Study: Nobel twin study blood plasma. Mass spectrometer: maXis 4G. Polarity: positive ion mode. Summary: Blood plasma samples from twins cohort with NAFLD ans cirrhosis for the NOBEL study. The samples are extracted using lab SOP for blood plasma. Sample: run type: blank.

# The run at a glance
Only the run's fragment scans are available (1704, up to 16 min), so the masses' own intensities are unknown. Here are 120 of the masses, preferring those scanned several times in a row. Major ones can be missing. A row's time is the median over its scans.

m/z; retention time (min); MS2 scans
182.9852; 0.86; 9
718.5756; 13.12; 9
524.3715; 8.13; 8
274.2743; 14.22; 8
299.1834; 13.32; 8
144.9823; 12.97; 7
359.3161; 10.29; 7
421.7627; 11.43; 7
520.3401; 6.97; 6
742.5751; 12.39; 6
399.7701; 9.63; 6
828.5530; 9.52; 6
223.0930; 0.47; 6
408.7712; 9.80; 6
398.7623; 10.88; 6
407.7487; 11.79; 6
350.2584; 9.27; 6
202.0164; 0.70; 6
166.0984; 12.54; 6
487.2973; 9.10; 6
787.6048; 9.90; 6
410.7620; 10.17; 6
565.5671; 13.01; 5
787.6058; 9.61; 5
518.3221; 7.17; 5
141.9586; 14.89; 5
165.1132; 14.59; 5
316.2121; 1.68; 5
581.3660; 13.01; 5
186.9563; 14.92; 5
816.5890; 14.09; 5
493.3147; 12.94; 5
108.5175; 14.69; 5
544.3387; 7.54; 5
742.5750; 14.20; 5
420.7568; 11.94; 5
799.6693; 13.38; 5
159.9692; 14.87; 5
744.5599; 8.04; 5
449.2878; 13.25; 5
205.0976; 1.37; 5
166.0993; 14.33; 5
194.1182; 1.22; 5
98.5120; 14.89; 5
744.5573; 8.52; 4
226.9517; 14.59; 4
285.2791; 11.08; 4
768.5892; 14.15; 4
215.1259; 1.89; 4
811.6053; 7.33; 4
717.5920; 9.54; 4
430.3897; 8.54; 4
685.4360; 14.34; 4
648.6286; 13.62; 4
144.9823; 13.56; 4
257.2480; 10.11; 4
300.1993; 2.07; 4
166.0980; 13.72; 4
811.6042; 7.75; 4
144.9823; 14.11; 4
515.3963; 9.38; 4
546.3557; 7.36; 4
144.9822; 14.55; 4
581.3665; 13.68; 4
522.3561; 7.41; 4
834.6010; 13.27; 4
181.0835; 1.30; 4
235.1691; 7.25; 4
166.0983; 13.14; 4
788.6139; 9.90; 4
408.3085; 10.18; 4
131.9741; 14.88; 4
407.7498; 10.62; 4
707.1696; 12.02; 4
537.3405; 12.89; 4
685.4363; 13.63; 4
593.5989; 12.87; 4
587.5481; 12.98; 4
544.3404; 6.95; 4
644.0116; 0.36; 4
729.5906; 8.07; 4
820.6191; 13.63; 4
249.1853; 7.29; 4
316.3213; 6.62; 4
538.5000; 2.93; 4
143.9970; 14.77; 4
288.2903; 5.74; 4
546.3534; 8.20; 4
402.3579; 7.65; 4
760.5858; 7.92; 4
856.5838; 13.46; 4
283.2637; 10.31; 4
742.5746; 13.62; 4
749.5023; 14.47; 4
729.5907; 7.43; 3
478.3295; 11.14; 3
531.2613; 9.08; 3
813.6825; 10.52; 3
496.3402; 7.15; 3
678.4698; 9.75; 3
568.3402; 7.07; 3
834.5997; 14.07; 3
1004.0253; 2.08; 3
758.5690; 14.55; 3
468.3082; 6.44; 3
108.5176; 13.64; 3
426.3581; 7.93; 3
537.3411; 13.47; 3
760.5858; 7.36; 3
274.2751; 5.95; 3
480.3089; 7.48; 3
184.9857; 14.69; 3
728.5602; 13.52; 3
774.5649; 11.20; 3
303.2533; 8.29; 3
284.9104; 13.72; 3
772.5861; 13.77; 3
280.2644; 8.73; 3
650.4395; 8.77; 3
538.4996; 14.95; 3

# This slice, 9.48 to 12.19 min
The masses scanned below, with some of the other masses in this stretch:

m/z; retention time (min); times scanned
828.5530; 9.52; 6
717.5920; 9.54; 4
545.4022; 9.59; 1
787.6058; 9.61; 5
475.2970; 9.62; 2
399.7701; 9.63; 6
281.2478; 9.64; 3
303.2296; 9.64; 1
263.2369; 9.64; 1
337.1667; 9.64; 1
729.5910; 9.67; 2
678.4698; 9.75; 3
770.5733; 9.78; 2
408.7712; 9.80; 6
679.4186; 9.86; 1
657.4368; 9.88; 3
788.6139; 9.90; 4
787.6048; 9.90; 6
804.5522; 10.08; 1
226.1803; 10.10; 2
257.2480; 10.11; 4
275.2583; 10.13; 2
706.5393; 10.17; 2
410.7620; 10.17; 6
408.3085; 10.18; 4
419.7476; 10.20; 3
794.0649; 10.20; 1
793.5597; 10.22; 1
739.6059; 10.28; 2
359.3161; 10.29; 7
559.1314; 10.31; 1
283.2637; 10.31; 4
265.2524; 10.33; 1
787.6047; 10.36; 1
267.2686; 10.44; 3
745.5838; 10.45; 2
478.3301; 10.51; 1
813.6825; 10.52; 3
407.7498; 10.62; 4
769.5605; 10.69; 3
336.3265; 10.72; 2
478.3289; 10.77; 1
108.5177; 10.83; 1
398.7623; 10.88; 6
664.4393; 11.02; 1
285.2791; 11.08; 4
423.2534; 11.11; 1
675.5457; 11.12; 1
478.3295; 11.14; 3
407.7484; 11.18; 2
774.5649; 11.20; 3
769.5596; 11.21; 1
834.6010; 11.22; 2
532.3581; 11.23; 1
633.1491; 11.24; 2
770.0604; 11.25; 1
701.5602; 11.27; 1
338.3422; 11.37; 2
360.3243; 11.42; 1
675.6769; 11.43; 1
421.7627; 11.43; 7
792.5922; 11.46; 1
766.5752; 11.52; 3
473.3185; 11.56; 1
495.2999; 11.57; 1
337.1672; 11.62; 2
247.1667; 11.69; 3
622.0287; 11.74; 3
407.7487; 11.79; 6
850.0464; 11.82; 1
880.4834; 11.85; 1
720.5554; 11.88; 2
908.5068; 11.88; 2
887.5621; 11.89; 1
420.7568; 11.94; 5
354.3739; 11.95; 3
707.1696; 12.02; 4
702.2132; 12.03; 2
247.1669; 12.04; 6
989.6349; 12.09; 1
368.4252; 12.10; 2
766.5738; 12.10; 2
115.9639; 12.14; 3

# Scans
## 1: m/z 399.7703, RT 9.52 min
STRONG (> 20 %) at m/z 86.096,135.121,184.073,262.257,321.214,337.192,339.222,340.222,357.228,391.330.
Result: Small ions: 86.096 C5H12N+.

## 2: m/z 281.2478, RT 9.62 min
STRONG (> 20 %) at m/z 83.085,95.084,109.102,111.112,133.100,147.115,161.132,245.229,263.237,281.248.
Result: Ion formula C18H33O2+; adduct and structure open.

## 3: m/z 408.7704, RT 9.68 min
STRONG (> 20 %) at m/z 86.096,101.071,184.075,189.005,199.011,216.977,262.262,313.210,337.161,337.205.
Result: Small ions: 101.071 C4H9N2O+, 86.096 C5H12N+.

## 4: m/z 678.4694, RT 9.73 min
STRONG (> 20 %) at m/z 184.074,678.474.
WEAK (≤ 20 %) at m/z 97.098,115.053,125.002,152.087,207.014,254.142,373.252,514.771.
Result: Best ion formula, uncertain: C35H69NO9P+. Estimated probability 0.77. Likely class: Glycerophospholipids.
Annotated peaks:
184.074 C5H15NO4P+
678.474 precursor

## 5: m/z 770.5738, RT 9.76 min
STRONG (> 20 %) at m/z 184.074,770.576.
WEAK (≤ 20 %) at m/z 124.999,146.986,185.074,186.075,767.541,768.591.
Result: Ion C43H81NO8P+, likely [M+H]+ of C43H80NO8P; structure open. A better scan would help confirm this. Estimated probability 0.73.
Annotated peaks:
124.999 C2H6O4P+
184.074 C5H15NO4P+
770.576 precursor

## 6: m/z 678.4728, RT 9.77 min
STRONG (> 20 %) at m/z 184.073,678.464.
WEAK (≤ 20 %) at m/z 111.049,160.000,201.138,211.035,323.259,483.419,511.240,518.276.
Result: Ion C35H69NO9P+, likely [M+H]+ of C35H68NO9P; structure open. A better scan would help confirm this. Estimated probability 0.73.
Annotated peaks:
160.000 CH7NO6P+
184.073 C5H15NO4P+
323.259 C20H35O3+
483.419 C33H55O2+
678.464 precursor

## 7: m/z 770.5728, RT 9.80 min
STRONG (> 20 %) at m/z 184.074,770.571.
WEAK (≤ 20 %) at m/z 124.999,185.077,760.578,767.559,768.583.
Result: Ion formula C43H81NO8P+; adduct and structure open. Estimated probability 0.92. Likely class: Glycerophospholipids. A better scan would help confirm this.
Annotated peaks:
184.074 C5H15NO4P+
770.571 precursor

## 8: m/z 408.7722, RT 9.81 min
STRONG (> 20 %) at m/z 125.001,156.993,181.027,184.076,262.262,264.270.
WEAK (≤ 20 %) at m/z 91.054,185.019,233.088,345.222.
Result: Small ions: 91.054 C7H7+. Commonly read as 91.054 (benzyl or tropylium), though other structures fit.

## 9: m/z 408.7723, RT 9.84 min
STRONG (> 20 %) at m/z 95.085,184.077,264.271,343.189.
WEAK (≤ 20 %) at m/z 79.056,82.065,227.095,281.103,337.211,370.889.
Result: Small ions: 82.065 C5H8N+.

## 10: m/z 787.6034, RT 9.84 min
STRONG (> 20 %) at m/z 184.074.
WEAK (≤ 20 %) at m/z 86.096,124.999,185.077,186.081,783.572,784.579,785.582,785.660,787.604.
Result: Ion formula C44H85NO8P+; adduct and structure open. Estimated probability 0.91. Likely class: Glycerophospholipids. What was isolated is the M+1 isotope of that ion.

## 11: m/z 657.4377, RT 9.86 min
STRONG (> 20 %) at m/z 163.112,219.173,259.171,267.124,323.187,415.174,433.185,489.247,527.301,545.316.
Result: Tentatively CC(C)(C)c1cc(CCC(=O)OCC(CO)(CO)COC(=O)CCc2cc(C(C)(C)C)c(O)c(C(C)(C)C)c2)cc(C(C)(C)C)c1O (C39H60O8, [M+H]+). Estimated probability 0.59.
Structure candidates for C39H60O8 [M+H]+, most likely first:
0.59 CC(C)(C)c1cc(CCC(=O)OCC(CO)(CO)COC(=O)CCc2cc(C(C)(C)C)c(O)c(C(C)(C)C)c2)cc(C(C)(C)C)c1O
0.04 CC(C)(C)c1cc(CCC(=O)OCC(C)(COC(=O)CCc2cc(C(C)(C)C)c(O)c(C(C)(C)C)c2)C(O)O)cc(C(C)(C)C)c1O
0.37 other
Annotated peaks:
163.112 C11H15O+
267.124 C14H19O5+
323.187 C18H27O5+
415.174 C23H27O7+
433.185 C23H29O8+
489.247 C27H37O8+
527.301 C31H43O7+

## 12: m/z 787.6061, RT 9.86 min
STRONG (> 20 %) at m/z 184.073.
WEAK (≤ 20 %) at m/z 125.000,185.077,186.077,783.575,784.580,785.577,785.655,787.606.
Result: Ion formula C44H85NO8P+; adduct and structure open. What was isolated is the M+1 isotope of that ion. Estimated probability 0.96.

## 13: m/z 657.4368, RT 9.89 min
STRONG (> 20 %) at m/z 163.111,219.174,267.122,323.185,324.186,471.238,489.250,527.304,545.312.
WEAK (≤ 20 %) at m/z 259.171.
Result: Tentatively CC(C)(C)c1cc(CCC(=O)OCC(CO)(CO)COC(=O)CCc2cc(C(C)(C)C)c(O)c(C(C)(C)C)c2)cc(C(C)(C)C)c1O (C39H60O8, [M+H]+). Estimated probability 0.59. Likely class: Benzene and substituted derivatives.
Structure candidates for C39H60O8 [M+H]+, most likely first:
0.59 CC(C)(C)c1cc(CCC(=O)OCC(CO)(CO)COC(=O)CCc2cc(C(C)(C)C)c(O)c(C(C)(C)C)c2)cc(C(C)(C)C)c1O
0.04 CC(C)(C)c1cc(CCC(=O)OCC(C)(COC(=O)CCc2cc(C(C)(C)C)c(O)c(C(C)(C)C)c2)C(O)O)cc(C(C)(C)C)c1O
0.37 other
Annotated peaks:
163.111 C11H15O+
219.174 C15H23O+
267.122 C14H19O5+
323.185 C18H27O5+
471.238 C27H35O7+
489.250 C27H37O8+
545.312 C31H45O8+

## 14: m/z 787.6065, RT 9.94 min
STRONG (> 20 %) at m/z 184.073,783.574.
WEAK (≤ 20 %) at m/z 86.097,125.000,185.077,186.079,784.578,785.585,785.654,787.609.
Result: Ion formula C44H85NO8P+; adduct and structure open. Estimated probability 0.94. Likely class: Glycerophospholipids. What was isolated is the M+1 isotope of that ion.

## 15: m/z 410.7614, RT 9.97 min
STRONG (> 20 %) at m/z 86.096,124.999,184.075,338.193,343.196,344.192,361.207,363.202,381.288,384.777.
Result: No confident match or formula.

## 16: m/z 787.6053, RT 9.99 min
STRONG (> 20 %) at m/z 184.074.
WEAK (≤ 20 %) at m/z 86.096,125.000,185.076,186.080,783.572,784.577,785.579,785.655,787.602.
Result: Ion formula C44H85NO8P+; adduct and structure open. What was isolated is the M+1 isotope of that ion. Estimated probability 0.97.

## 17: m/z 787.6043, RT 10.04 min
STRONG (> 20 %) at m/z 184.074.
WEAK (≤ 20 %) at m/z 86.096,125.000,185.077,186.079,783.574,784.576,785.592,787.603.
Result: Ion formula C44H85NO8P+; adduct and structure open. What was isolated is the M+1 isotope of that ion. Estimated probability 0.97.

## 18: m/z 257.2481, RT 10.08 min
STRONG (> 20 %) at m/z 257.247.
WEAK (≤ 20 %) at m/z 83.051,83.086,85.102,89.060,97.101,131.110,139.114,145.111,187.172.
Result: Ion formula C16H33O2+; adduct and structure open.

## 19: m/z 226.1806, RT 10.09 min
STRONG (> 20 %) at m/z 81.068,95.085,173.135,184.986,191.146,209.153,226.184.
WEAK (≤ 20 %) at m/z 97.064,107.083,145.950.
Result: Precursor loses NH3 to 209.153.

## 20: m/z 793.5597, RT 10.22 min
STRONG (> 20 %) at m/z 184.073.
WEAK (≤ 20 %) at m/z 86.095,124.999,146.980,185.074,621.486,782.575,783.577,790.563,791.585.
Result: Best ion formula, uncertain: C45H79NO8P+.

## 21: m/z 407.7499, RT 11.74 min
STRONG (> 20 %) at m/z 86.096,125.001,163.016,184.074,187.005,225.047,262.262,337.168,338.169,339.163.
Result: Small ions: 86.096 C5H12N+.

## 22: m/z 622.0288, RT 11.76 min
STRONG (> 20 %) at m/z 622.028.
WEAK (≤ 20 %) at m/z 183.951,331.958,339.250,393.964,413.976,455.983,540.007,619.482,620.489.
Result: No confident match or formula.

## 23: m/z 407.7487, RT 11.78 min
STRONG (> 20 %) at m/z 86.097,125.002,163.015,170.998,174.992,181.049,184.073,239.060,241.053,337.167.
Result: Small ions: 86.097 C5H12N+.

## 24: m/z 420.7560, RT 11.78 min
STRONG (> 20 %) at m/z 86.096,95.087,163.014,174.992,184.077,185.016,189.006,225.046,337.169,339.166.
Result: Small ions: 86.096 C5H12N+. Commonly read as 86.096 (leucine or isoleucine immonium), though other structures fit.

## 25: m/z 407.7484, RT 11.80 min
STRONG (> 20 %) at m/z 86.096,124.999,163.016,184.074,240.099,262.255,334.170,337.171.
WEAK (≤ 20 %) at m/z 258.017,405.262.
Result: Small ions: 86.096 C5H12N+.

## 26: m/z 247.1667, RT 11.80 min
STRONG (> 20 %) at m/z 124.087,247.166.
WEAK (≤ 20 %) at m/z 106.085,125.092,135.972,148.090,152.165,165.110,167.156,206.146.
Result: Ion formula C12H19N6+; adduct and structure open. A better scan would help confirm this. Estimated probability 0.97.
Annotated peaks:
124.087 C6H10N3+
247.166 precursor

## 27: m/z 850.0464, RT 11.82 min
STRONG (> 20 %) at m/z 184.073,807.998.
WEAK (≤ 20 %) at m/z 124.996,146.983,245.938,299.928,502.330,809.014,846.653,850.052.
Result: Precursor loses C3H6 to 807.998.

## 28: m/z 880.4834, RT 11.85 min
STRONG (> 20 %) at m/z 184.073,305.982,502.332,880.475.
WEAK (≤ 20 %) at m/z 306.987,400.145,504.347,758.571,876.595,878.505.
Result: No annotation.

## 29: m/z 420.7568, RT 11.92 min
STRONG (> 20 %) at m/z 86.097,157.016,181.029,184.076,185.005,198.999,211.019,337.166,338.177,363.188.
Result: Small ions: 86.097 C5H12N+.

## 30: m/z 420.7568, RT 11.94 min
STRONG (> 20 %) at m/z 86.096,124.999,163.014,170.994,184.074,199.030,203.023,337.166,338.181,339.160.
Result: Small ions: 86.096 C5H12N+.

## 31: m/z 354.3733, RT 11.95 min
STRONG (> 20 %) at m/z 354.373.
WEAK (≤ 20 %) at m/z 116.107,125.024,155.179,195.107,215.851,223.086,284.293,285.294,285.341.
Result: Ion formula C23H48NO+; adduct and structure open.

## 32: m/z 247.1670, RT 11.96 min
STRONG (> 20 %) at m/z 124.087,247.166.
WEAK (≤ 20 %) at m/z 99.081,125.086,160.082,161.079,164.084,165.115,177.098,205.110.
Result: Ion formula C12H19N6+; adduct and structure open. A better scan would help confirm this. Estimated probability 0.97.
Annotated peaks:
124.087 C6H10N3+
247.166 precursor

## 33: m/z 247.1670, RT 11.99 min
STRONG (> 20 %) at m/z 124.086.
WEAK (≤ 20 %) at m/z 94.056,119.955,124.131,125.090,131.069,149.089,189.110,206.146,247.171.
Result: Ion formula C12H19N6+; adduct and structure open. A better scan would help confirm this. Estimated probability 0.97.
Annotated peaks:
124.086 C6H10N3+

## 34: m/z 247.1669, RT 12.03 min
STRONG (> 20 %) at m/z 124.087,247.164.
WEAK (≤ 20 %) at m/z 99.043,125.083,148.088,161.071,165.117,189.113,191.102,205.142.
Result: Ion formula C12H19N6+; adduct and structure open. A better scan would help confirm this. Estimated probability 0.97.
Annotated peaks:
124.087 C6H10N3+
125.083 C5H9N4+
148.088 C8H10N3+
189.113 C10H13N4+
247.164 precursor

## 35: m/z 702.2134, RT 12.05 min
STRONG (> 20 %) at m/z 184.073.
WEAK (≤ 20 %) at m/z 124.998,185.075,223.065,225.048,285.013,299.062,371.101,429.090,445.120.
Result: Likely siloxane background ion. A better scan would help confirm this. Estimated probability 0.93.

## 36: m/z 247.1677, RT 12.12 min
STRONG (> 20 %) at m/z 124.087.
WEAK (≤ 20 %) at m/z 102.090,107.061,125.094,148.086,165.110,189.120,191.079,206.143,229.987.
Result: Best ion formula, uncertain: C12H19N6+. Estimated probability 0.74.
Annotated peaks:
107.061 C6H7N2+
124.087 C6H10N3+

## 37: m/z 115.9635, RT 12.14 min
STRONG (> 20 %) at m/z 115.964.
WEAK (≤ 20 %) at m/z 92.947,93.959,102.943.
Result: Likely inorganic or metal-containing ion. A better scan would help confirm this. Estimated probability 0.77.

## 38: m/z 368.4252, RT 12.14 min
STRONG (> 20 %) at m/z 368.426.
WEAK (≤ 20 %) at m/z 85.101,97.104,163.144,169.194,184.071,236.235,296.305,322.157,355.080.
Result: Small ions: 163.144 C7H19N2O2+, 85.101 C6H13+.

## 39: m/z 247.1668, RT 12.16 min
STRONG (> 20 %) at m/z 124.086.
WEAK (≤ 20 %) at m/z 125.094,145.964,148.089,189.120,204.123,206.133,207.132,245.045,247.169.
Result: Best ion formula, uncertain: C12H19N6+. A better scan would help confirm this. Estimated probability 0.90.
Annotated peaks:
124.086 C6H10N3+
247.169 precursor

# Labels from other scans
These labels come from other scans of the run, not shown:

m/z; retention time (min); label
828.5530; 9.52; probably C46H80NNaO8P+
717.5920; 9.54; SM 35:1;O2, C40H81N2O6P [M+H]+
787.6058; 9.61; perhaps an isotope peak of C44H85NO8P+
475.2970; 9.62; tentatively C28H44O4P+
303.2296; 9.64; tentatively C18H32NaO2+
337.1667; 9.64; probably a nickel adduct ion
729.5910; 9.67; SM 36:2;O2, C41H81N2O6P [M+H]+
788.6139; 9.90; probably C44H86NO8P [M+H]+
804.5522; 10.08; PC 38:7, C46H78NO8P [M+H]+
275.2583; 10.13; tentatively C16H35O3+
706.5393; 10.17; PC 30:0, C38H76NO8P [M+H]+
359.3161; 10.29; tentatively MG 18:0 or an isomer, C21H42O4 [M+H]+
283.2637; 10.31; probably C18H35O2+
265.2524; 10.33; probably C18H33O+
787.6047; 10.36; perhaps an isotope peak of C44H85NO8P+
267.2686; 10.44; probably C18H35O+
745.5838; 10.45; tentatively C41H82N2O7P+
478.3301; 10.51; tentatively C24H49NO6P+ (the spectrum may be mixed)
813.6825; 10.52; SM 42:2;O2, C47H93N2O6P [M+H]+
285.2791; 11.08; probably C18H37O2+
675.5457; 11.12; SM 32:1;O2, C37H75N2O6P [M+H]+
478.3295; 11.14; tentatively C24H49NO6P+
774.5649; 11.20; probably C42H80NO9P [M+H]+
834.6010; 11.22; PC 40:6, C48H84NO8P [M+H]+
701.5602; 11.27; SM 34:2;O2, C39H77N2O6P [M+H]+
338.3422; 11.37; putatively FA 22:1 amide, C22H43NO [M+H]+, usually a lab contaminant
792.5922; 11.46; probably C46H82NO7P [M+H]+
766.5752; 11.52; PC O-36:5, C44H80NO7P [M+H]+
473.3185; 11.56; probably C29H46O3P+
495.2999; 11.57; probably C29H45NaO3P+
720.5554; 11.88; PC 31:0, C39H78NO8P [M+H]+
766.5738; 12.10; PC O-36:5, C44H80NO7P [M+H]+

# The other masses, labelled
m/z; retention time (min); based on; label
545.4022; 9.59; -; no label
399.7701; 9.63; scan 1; no label
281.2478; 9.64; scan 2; probably C18H33O2+
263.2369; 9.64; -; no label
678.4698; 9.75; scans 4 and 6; probably C35H68NO9P [M+H]+
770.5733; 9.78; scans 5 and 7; probably C43H80NO8P [M+H]+
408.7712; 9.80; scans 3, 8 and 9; no label
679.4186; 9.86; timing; probably [M+Na]+ of the molecule that gives 657.4368 (C39H60O8), usually a lab contaminant
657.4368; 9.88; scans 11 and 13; tentatively CC(C)(C)c1cc(CCC(=O)OCC(CO)(CO)COC(=O)CCc2cc(C(C)(C)C)c(O)c(C(C)(C)C)c2)cc(C(C)(C)C)c1O, C39H60O8 [M+H]+, usually a lab contaminant
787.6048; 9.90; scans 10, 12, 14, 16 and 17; perhaps an isotope peak of C44H85NO8P+
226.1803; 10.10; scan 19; no label
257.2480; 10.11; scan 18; probably C16H33O2+
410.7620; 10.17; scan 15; no label
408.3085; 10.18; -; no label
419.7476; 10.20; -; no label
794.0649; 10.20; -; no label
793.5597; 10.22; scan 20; perhaps an isotope peak of C45H79NO8P+
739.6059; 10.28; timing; probably [2M+Na]+ of the molecule that gives 359.3161 (tentatively MG 18:0 or an isomer)
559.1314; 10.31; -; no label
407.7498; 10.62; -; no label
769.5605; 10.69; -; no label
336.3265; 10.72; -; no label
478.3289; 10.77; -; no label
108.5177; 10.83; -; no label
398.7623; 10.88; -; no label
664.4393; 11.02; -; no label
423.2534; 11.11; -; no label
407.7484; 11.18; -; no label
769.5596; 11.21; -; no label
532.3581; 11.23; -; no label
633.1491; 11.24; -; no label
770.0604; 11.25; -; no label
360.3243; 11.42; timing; probably [M+Na]+ of the molecule that gives 338.3422 (putatively FA 22:1 amide), usually a lab contaminant
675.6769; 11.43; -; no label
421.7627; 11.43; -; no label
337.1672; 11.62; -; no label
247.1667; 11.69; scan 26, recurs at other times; probably C12H19N6+ (perhaps background, or a peak's tail)
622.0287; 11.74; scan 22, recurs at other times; no label (perhaps background, or a peak's tail)
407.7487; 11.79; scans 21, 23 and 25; no label
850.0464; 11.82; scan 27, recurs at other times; no label (perhaps background, or a peak's tail)
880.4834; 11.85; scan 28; no label
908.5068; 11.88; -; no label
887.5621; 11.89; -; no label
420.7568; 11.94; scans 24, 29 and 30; no label
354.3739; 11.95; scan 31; probably C23H48NO+
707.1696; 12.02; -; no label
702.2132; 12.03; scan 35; probably a siloxane background ion
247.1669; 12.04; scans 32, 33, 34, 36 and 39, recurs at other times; probably C12H19N6+ (perhaps background, or a peak's tail)
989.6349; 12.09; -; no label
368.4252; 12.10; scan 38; no label
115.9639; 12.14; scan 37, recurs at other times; probably an inorganic or metal-containing ion (perhaps background, or a peak's tail)

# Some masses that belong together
- At 9.88 min, 2 masses probably come from one molecule, tentatively CC(C)(C)c1cc(CCC(=O)OCC(CO)(CO)COC(=O)CCc2cc(C(C)(C)C)c(O)c(C(C)(C)C)c2)cc(C(C)(C)C)c1O (C39H60O8), usually a lab contaminant: 657.4368 [M+H]+ and 679.4186 [M+Na]+.
- At 10.29 min, 2 masses probably come from one molecule, tentatively MG 18:0 or an isomer (C21H42O4): 359.3161 [M+H]+ and 739.6059 [2M+Na]+.
- At 11.37 min, 2 masses probably come from one molecule, putatively FA 22:1 amide (C22H43NO), usually a lab contaminant: 338.3422 [M+H]+ and 360.3243 [M+Na]+.